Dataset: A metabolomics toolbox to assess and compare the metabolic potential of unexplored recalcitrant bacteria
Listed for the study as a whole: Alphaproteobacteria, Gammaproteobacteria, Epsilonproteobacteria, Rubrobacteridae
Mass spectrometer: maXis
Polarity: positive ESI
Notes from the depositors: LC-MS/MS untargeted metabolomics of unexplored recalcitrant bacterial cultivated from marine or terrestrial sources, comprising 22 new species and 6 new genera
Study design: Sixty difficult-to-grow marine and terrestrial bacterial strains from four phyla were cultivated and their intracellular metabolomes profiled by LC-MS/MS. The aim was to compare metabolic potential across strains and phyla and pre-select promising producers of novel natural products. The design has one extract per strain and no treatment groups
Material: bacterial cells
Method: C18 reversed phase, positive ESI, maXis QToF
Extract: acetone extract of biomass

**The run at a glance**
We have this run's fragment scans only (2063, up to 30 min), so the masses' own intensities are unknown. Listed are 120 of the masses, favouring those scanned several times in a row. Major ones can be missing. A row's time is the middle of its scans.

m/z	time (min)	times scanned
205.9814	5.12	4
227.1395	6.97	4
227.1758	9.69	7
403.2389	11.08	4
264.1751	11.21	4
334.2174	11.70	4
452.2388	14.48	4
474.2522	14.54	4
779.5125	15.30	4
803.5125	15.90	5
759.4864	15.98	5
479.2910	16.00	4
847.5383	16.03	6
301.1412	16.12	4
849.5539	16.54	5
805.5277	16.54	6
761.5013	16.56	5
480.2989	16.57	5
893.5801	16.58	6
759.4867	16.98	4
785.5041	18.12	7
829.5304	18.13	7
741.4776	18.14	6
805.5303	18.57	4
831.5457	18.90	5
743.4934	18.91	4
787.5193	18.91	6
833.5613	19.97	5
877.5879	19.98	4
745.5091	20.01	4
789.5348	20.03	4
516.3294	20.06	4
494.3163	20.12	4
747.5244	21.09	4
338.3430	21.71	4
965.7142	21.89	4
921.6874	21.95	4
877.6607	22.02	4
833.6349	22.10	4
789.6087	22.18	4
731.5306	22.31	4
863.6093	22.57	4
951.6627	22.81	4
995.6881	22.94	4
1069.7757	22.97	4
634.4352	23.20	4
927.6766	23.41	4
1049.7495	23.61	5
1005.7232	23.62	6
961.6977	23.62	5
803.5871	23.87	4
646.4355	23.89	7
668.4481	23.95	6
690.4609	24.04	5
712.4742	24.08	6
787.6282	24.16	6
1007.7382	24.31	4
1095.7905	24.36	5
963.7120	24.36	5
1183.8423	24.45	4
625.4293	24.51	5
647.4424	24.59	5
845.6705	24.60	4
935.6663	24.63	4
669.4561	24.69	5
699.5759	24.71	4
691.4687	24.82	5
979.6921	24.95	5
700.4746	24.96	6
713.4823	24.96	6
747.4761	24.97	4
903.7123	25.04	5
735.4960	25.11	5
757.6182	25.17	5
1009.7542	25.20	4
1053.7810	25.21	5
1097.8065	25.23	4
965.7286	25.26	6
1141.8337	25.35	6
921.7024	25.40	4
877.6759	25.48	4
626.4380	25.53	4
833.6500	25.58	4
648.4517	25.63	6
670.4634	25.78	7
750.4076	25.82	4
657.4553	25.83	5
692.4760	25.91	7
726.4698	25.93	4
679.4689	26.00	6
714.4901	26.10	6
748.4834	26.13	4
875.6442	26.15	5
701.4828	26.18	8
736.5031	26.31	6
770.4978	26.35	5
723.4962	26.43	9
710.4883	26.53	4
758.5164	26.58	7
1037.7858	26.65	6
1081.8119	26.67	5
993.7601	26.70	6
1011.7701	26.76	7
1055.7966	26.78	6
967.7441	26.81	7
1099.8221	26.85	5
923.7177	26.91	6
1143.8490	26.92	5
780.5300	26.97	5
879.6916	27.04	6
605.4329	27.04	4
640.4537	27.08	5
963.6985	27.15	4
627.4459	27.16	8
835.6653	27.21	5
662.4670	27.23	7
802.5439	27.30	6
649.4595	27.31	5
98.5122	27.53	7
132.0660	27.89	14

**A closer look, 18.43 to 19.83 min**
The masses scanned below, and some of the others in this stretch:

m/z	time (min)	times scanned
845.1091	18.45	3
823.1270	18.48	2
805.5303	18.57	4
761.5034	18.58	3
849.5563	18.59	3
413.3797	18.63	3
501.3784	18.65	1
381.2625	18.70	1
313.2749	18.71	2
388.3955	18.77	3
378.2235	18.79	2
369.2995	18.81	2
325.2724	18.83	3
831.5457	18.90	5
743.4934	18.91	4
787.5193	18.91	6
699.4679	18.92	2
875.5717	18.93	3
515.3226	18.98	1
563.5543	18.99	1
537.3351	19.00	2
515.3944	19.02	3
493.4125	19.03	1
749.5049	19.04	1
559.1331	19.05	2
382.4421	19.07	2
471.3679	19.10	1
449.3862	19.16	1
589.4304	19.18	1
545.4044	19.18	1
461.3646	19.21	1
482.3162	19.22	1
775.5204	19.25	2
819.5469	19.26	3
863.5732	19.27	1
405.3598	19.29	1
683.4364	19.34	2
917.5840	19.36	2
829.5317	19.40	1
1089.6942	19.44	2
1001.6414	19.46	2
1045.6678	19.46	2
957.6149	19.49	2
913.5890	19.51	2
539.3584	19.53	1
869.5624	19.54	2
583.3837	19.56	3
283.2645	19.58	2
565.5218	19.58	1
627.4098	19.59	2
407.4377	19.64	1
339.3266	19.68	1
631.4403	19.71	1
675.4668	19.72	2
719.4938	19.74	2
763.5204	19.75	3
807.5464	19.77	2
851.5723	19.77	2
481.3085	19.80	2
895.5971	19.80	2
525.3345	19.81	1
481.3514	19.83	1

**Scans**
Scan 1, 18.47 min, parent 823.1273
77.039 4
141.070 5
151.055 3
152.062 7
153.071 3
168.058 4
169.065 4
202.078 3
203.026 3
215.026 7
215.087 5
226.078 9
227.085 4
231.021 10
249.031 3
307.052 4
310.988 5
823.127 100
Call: By mass alone: 141.070 C11H9+, 77.039 C6H5+. No formula scored well. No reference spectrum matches.

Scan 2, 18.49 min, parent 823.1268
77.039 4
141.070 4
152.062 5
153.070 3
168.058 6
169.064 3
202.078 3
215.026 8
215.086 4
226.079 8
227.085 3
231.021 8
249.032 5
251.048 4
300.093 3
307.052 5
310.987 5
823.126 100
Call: By mass alone: 141.070 C11H9+, 77.039 C6H5+. No formula scored well. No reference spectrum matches.

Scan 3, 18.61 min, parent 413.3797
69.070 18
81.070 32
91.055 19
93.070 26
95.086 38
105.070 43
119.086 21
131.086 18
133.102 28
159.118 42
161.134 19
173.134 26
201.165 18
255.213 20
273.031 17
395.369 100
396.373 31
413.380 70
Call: Ion formula C29H49O+; adduct and structure open. Estimated probability 1.00. Class: Steroids and steroid derivatives.
Assigned peaks: 69.070 = C5H9+; 81.070 = C6H9+; 91.055 = C7H7+; 93.070 = C7H9+; 95.086 = C7H11+; 105.070 = C8H9+; 119.086 = C9H11+; 131.086 = C10H11+; 133.102 = C10H13+; 159.118 = C12H15+; 161.134 = C12H17+; 173.134 = C13H17+; 201.165 = C15H21+; 255.213 = C19H27+; 395.369 = C29H47+ loss of H2O; 413.380 = C29H49O+ (precursor)

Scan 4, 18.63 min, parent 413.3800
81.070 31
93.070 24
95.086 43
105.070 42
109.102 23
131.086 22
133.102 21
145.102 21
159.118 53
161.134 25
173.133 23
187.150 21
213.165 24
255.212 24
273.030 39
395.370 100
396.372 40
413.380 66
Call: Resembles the [M+H-H2O]+ spectrum of 7alpha-Hydroxycholesterol (CC(C)CCCC(C)C1CCC2C3C(O)C=C4CC(O)CCC4(C)C3CCC12C, m/z 385.3465); the precursor differs by +C2H4. (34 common, 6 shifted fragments) That gives C29H49O+. The scaffold is a hypothesis.
Assigned peaks: 81.070 = C6H9+; 93.070 = C7H9+; 95.086 = C7H11+; 105.070 = C8H9+; 109.102 = C8H13+; 131.086 = C10H11+; 133.102 = C10H13+; 145.102 = C11H13+; 159.118 = C12H15+; 161.134 = C12H17+; 173.133 = C13H17+; 187.150 = C14H19+; 213.165 = C16H21+; 255.212 = C19H27+; 395.370 = C29H47+ loss of H2O; 413.380 = C29H49O+ (precursor)

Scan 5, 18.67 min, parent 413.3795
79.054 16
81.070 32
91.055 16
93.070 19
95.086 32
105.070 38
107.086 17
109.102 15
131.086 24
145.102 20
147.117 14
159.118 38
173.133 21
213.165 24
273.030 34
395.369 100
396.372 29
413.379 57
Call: Level 3: related to the [M+H-H2O]+ ion of 7alpha-Hydroxycholesterol, CC(C)CCCC(C)C1CCC2C3C(O)C=C4CC(O)CCC4(C)C3CCC12C, with +C2H4 (+28.0313 Da). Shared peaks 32, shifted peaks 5. Ion formula C29H49O+. The scaffold is a hypothesis.
Assigned peaks: 81.070 = C6H9+; 91.055 = C7H7+; 93.070 = C7H9+; 95.086 = C7H11+; 105.070 = C8H9+; 107.086 = C8H11+; 109.102 = C8H13+; 131.086 = C10H11+; 145.102 = C11H13+; 147.117 = C11H15+; 159.118 = C12H15+; 173.133 = C13H17+; 213.165 = C16H21+; 395.369 = C29H47+ loss of H2O; 413.379 = C29H49O+ (precursor)

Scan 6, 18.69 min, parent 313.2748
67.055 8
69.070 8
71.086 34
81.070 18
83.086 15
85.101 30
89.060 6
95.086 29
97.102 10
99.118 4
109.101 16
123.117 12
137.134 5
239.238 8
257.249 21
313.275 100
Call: Ion formula C19H37O3+; adduct and structure open. Estimated probability 1.00. Class: Glycerolipids.
Assigned peaks: 67.055 = C5H7+; 69.070 = C5H9+; 71.086 = C5H11+; 81.070 = C6H9+; 83.086 = C6H11+; 85.101 = C6H13+; 95.086 = C7H11+; 97.102 = C7H13+; 99.118 = C7H15+; 109.101 = C8H13+; 123.117 = C9H15+; 137.134 = C10H17+; 239.238 = C16H31O+ loss of C3H6O2; 257.249 = C16H33O2+ loss of C3H4O; 313.275 = C19H37O3+ (precursor)

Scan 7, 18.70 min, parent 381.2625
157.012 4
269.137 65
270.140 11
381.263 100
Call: C20H38NaO5+; most likely C20H38O5 as [M+Na]+. No structure assigned. Estimated probability 0.98.
Assigned peaks: 157.012 = C4H6NaO5+; 269.137 = C12H22NaO5+; 381.263 = C20H38NaO5+ (precursor)

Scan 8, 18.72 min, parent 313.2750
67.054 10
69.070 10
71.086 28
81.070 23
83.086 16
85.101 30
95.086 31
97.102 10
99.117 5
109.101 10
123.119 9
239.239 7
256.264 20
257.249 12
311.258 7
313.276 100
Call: Ion formula C19H37O3+; adduct and structure open. Estimated probability 1.00. Class: Glycerolipids.
Assigned peaks: 67.054 = C5H7+; 69.070 = C5H9+; 71.086 = C5H11+; 81.070 = C6H9+; 83.086 = C6H11+; 85.101 = C6H13+; 95.086 = C7H11+; 97.102 = C7H13+; 99.117 = C7H15+; 109.101 = C8H13+; 239.239 = C16H31O+ loss of C3H6O2; 257.249 = C16H33O2+ loss of C3H4O; 313.276 = C19H37O3+ (precursor)

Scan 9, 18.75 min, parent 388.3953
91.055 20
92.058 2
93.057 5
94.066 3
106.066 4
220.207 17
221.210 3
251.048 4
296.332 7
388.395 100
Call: Ion formula C27H50N+; adduct and structure open. Estimated probability 0.94.
Assigned peaks: 91.055 = C7H7+; 94.066 = C6H8N+; 106.066 = C7H8N+; 220.207 = C15H26N+; 296.332 = C20H42N+ loss of C7H8; 388.395 = C27H50N+ (precursor)

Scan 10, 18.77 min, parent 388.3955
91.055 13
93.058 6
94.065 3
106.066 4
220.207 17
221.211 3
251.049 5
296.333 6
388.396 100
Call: Tentatively N-Benzyldimethylstearyl ammonium, CCCCCCCCCCCCCCCCCC[N+](C)(C)Cc1ccccc1 or a related isomer (C27H50N, [M]+). Estimated probability 0.54.
Possible structures for C27H50N [M]+ (probability): N-Benzyldimethylstearyl ammonium, CCCCCCCCCCCCCCCCCC[N+](C)(C)Cc1ccccc1, p=0.25; 3-decyl-1-dodecylpyridin-1-ium, CCCCCCCCCCCC[n+]1cccc(CCCCCCCCCC)c1, p=0.22; 4-decyl-1-dodecylpyridin-1-ium, CCCCCCCCCCCC[n+]1ccc(CCCCCCCCCC)cc1, p=0.12; other, p=0.41
Assigned peaks: 91.055 = C7H7+; 93.058 = C6H7N+•; 94.065 = C6H8N+; 106.066 = C7H8N+; 220.207 = C15H26N+; 296.333 = C20H42N+ loss of C7H8; 388.396 = C27H50N+ (precursor)

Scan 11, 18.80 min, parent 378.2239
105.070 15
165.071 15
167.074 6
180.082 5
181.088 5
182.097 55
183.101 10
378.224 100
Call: [M+H]+ of C28H27N; best candidate, uncertain: 4-(1-phenylethyl)-N-[4-(1-phenylethyl)phenyl]aniline, CC(c1ccccc1)c1ccc(Nc2ccc(C(C)c3ccccc3)cc2)cc1. Estimated probability 0.66.
Possible structures for C28H27N [M+H]+ (probability): 4-(1-phenylethyl)-N-[4-(1-phenylethyl)phenyl]aniline, CC(c1ccccc1)c1ccc(Nc2ccc(C(C)c3ccccc3)cc2)cc1, p=0.66; other, p=0.34
Assigned peaks: 105.070 = C8H9+; 165.071 = C13H9+; 167.074 = C12H9N+•; 180.082 = C13H10N+; 182.097 = C13H12N+; 378.224 = C28H28N+ (precursor)

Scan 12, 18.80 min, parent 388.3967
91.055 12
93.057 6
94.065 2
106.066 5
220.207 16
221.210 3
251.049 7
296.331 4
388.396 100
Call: Tentatively N-Benzyldimethylstearyl ammonium, CCCCCCCCCCCCCCCCCC[N+](C)(C)Cc1ccccc1 or a related isomer (C27H50N, [M]+). Estimated probability 0.54.
Possible structures for C27H50N [M]+ (probability): N-Benzyldimethylstearyl ammonium, CCCCCCCCCCCCCCCCCC[N+](C)(C)Cc1ccccc1, p=0.25; 3-decyl-1-dodecylpyridin-1-ium, CCCCCCCCCCCC[n+]1cccc(CCCCCCCCCC)c1, p=0.22; 4-decyl-1-dodecylpyridin-1-ium, CCCCCCCCCCCC[n+]1ccc(CCCCCCCCCC)cc1, p=0.12; other, p=0.41
Assigned peaks: 91.055 = C7H7+; 93.057 = C6H7N+•; 94.065 = C6H8N+; 106.066 = C7H8N+; 220.207 = C15H26N+; 296.331 = C20H42N+ loss of C7H8; 388.396 = C27H50N+ (precursor)

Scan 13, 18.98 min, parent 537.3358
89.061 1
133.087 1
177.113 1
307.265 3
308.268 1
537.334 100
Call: By mass alone: 133.087 C6H13O3+, 89.061 C4H9O2+. No formula scored well. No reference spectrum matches.

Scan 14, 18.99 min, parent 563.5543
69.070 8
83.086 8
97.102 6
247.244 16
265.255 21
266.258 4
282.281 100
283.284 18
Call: Ion formula C36H71N2O2+; adduct and structure open. Estimated probability 1.00. Class: Fatty Acyls.
Assigned peaks: 69.070 = C5H9+; 83.086 = C6H11+; 97.102 = C7H13+; 247.244 = C18H31+; 265.255 = C18H33O+; 282.281 = C18H36NO+

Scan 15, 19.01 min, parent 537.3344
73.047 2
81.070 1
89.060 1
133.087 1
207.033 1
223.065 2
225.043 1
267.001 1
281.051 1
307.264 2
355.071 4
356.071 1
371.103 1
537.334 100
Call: By mass alone: 133.087 C6H13O3+, 89.060 C4H9O2+, 81.070 C6H9+. No formula scored well. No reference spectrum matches.

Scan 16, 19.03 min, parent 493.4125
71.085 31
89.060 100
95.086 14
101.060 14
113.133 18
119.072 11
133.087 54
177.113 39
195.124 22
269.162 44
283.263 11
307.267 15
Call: C27H57O7+; most likely C27H56O7 as [M+H]+. No structure assigned. Estimated probability 0.82.
Possible structures for C27H56O7 [M+H]+ (probability): CCCCCCCCCCCCCCCCOCC(O)COCCOCCOCCOCCO (in silico), p=0.09; CCCCC(CC)COCC(COCCOCCOCCOCCO)OCC(CC)CCCC (in silico), p=0.04; other, p=0.87
Assigned peaks: 71.085 = C5H11+; 95.086 = C7H11+; 101.060 = C5H9O2+; 113.133 = C8H17+; 119.072 = C5H11O3+; 195.124 = C8H19O5+

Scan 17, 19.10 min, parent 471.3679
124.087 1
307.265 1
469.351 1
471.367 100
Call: Ion formula probably C25H52NaO6+. This ion alone may not settle the call.

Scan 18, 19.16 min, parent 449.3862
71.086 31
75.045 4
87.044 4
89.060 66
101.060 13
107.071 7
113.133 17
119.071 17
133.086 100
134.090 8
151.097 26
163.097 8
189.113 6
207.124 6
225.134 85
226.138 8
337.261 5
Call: C25H53O6+; most likely C25H52O6 as [M+H]+. No structure assigned. Estimated probability 0.86.
Assigned peaks: 71.086 = C5H11+; 75.045 = C3H7O2+; 87.044 = C4H7O2+; 101.060 = C5H9O2+; 107.071 = C4H11O3+; 113.133 = C8H17+; 119.071 = C5H11O3+; 151.097 = C6H15O4+; 163.097 = C7H15O4+; 189.113 = C9H17O4+; 207.124 = C9H19O5+; 225.134 = C9H21O6+

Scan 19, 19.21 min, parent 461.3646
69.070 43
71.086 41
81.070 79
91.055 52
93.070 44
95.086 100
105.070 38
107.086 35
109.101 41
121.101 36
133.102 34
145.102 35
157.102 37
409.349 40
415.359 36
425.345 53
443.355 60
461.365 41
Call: Ion formula C29H49O4+; adduct and structure open. Estimated probability 0.98.
Possible structures for C29H48O4 [M+H]+ (probability): CCC(CCC(C)C1CCC2C3=CC(O)C45CC(O)CCC4(C)C3(CCC21C)OO5)C(C)C (in silico), p=0.07; CCC(CCC(C)C1CCC2(O)C3=CC(=O)C4CC(O)C(O)CC4(C)C3CCC12C)C(C)C, p=0.05; other, p=0.88
Assigned peaks: 69.070 = C5H9+; 71.086 = C5H11+; 81.070 = C6H9+; 91.055 = C7H7+; 93.070 = C7H9+; 95.086 = C7H11+; 105.070 = C8H9+; 107.086 = C8H11+; 109.101 = C8H13+; 121.101 = C9H13+; 133.102 = C10H13+; 145.102 = C11H13+; 157.102 = C12H13+; 415.359 = C28H47O2+ loss of CH2O2; 425.345 = C29H45O2+ loss of 2 H2O; 443.355 = C29H47O3+ loss of H2O; 461.365 = C29H49O4+ (precursor)

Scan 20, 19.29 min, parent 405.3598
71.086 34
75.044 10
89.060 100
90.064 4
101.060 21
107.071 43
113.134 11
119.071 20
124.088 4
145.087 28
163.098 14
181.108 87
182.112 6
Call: C23H49O5+; most likely C23H48O5 as [M+H]+. No structure assigned. Estimated probability 0.99. Class: Glycerolipids.
Possible structures for C23H48O5 [M+H]+ (probability): CCCCCCCCCCCCCCCCOCC(O)COCCOCCO (in silico), p=0.09; 3-(3-hexadecoxy-2-methoxypropoxy)propane-1,2-diol, CCCCCCCCCCCCCCCCOCC(COCC(O)CO)OC, p=0.03; 1-octoxy-3-[2-(2-octoxyethoxy)ethoxy]propan-2-ol, CCCCCCCCOCCOCCOCC(O)COCCCCCCCC, p=0.03; other, p=0.85
Assigned peaks: 71.086 = C5H11+; 75.044 = C3H7O2+; 101.060 = C5H9O2+; 107.071 = C4H11O3+; 113.134 = C8H17+; 119.071 = C5H11O3+; 145.087 = C7H13O3+; 163.098 = C7H15O4+; 181.108 = C7H17O5+

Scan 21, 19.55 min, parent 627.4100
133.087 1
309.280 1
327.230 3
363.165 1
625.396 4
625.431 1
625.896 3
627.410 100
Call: Ion formula probably C32H60NaO10+. This scan alone may not settle the call.

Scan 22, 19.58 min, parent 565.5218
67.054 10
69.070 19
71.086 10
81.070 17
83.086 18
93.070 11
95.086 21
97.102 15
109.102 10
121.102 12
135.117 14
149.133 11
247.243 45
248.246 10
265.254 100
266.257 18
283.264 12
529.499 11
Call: Ion formula C36H69O4+; adduct and structure open. Estimated probability 1.00. Class: Fatty Acyls.
Assigned peaks: 67.054 = C5H7+; 69.070 = C5H9+; 71.086 = C5H11+; 81.070 = C6H9+; 83.086 = C6H11+; 93.070 = C7H9+; 95.086 = C7H11+; 97.102 = C7H13+; 109.102 = C8H13+; 121.102 = C9H13+; 135.117 = C10H15+; 149.133 = C11H17+; 247.243 = C18H31+; 265.254 = C18H33O+; 283.264 = C18H35O2+; 529.499 = C36H65O2+ loss of 2 H2O

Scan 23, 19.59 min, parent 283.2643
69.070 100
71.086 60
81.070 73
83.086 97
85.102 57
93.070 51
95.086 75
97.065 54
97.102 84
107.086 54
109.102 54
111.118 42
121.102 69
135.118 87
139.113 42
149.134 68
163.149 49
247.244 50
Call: Ion formula C18H35O2+; adduct and structure open. Estimated probability 1.00.
Assigned peaks: 69.070 = C5H9+; 71.086 = C5H11+; 81.070 = C6H9+; 83.086 = C6H11+; 85.102 = C6H13+; 93.070 = C7H9+; 95.086 = C7H11+; 97.065 = C6H9O+; 97.102 = C7H13+; 107.086 = C8H11+; 109.102 = C8H13+; 111.118 = C8H15+; 121.102 = C9H13+; 135.118 = C10H15+; 139.113 = C9H15O+; 149.134 = C11H17+; 247.244 = C18H31+ loss of 2 H2O

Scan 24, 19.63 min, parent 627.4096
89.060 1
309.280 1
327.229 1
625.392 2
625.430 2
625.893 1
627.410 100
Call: Ion formula probably C32H60NaO10+. This scan alone may not settle the call.

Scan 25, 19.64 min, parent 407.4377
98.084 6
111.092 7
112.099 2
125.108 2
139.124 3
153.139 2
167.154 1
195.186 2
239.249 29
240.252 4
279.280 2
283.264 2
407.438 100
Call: By mass alone: 153.139 C9H17N2+, 139.124 C8H15N2+, 125.108 C7H13N2+, 111.092 C6H11N2+. Ranked ion formulas (unconfirmed): C27H55N2+ 0.48. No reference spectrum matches.

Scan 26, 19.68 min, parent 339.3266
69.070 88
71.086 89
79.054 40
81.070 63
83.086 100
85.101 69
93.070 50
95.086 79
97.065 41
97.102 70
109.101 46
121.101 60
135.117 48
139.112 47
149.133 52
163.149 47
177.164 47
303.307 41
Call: Ion formula C22H43O2+; adduct and structure open. Estimated probability 1.00. Class: Fatty Acyls.
Assigned peaks: 69.070 = C5H9+; 71.086 = C5H11+; 79.054 = C6H7+; 81.070 = C6H9+; 83.086 = C6H11+; 85.101 = C6H13+; 93.070 = C7H9+; 95.086 = C7H11+; 97.065 = C6H9O+; 97.102 = C7H13+; 109.101 = C8H13+; 121.101 = C9H13+; 135.117 = C10H15+; 139.112 = C9H15O+; 149.133 = C11H17+; 163.149 = C12H19+; 177.164 = C13H21+; 303.307 = C22H39+ loss of 2 H2O

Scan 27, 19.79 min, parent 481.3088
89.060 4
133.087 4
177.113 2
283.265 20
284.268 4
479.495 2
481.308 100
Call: By mass alone: 133.087 C6H13O3+, 89.060 C4H9O2+. No formula scored well. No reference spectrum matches.

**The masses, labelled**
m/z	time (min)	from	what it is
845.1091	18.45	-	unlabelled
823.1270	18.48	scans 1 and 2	unlabelled
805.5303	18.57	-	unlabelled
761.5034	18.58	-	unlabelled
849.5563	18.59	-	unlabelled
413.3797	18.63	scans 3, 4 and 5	C29H49O+
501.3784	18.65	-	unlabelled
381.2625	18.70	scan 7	probably C20H38O5 [M+Na]+
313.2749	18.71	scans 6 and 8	C19H37O3+
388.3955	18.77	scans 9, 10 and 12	tentatively N-Benzyldimethylstearyl ammonium or an isomer, C27H50N [M]+, usually a lab contaminant
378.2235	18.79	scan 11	tentatively 4-(1-phenylethyl)-N-[4-(1-phenylethyl)phenyl]aniline, C28H27N [M+H]+, usually a lab contaminant
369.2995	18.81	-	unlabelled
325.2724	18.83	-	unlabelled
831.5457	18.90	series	likely a PEG-type polymer or detergent, one of a series with steps of C2H4O
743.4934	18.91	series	likely a PEG-type polymer or detergent, one of a series with steps of C2H4O
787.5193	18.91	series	likely a PEG-type polymer or detergent, one of a series with steps of C2H4O
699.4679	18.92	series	likely a PEG-type polymer or detergent, one of a series with steps of C2H4O
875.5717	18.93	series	likely a PEG-type polymer or detergent, one of a series with steps of C2H4O
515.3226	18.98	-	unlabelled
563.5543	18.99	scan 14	C36H71N2O2+
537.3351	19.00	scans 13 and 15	unlabelled
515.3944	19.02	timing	probably [M+Na]+ of the molecule that gives 493.4125 (C27H56O7)
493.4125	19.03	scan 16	probably C27H56O7 [M+H]+
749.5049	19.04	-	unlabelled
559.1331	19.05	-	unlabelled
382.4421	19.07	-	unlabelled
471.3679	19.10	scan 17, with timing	probably [M+Na]+ of the molecule that gives 449.3862 (C25H52O6)
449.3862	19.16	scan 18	probably C25H52O6 [M+H]+
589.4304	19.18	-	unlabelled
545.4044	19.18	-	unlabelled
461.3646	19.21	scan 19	C29H49O4+
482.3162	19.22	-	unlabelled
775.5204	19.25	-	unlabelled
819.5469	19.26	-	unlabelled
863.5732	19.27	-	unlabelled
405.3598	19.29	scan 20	probably C23H48O5 [M+H]+
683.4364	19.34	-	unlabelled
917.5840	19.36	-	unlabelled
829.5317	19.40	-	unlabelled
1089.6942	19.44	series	likely a PEG-type polymer or detergent, one of a series with steps of C2H4O
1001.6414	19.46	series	likely a PEG-type polymer or detergent, one of a series with steps of C2H4O
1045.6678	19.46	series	likely a PEG-type polymer or detergent, one of a series with steps of C2H4O
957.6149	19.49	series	likely a PEG-type polymer or detergent, one of a series with steps of C2H4O
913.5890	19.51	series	likely a PEG-type polymer or detergent, one of a series with steps of C2H4O
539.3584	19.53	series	likely a PEG-type polymer or detergent, one of a series with steps of C2H4O
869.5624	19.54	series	likely a PEG-type polymer or detergent, one of a series with steps of C2H4O
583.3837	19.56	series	likely a PEG-type polymer or detergent, one of a series with steps of C2H4O
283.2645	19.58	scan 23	C18H35O2+
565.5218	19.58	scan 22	C36H69O4+
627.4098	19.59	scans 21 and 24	tentatively C32H60NaO10+, in a PEG-type series, so probably a contaminant
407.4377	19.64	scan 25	unlabelled
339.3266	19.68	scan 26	C22H43O2+
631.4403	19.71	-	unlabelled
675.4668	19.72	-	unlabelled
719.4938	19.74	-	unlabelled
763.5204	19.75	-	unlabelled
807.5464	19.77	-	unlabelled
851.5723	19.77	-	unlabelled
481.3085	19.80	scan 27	unlabelled
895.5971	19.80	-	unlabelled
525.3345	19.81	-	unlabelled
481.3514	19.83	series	likely a PEG-type polymer or detergent, one of a series with steps of C2H4O

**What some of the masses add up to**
- At 19.03 min, 2 masses probably come from one molecule, C27H56O7: 493.4125 [M+H]+ and 515.3944 [M+Na]+.
- At 19.16 min, 2 masses probably come from one molecule, C25H52O6: 449.3862 [M+H]+ and 471.3679 [M+Na]+.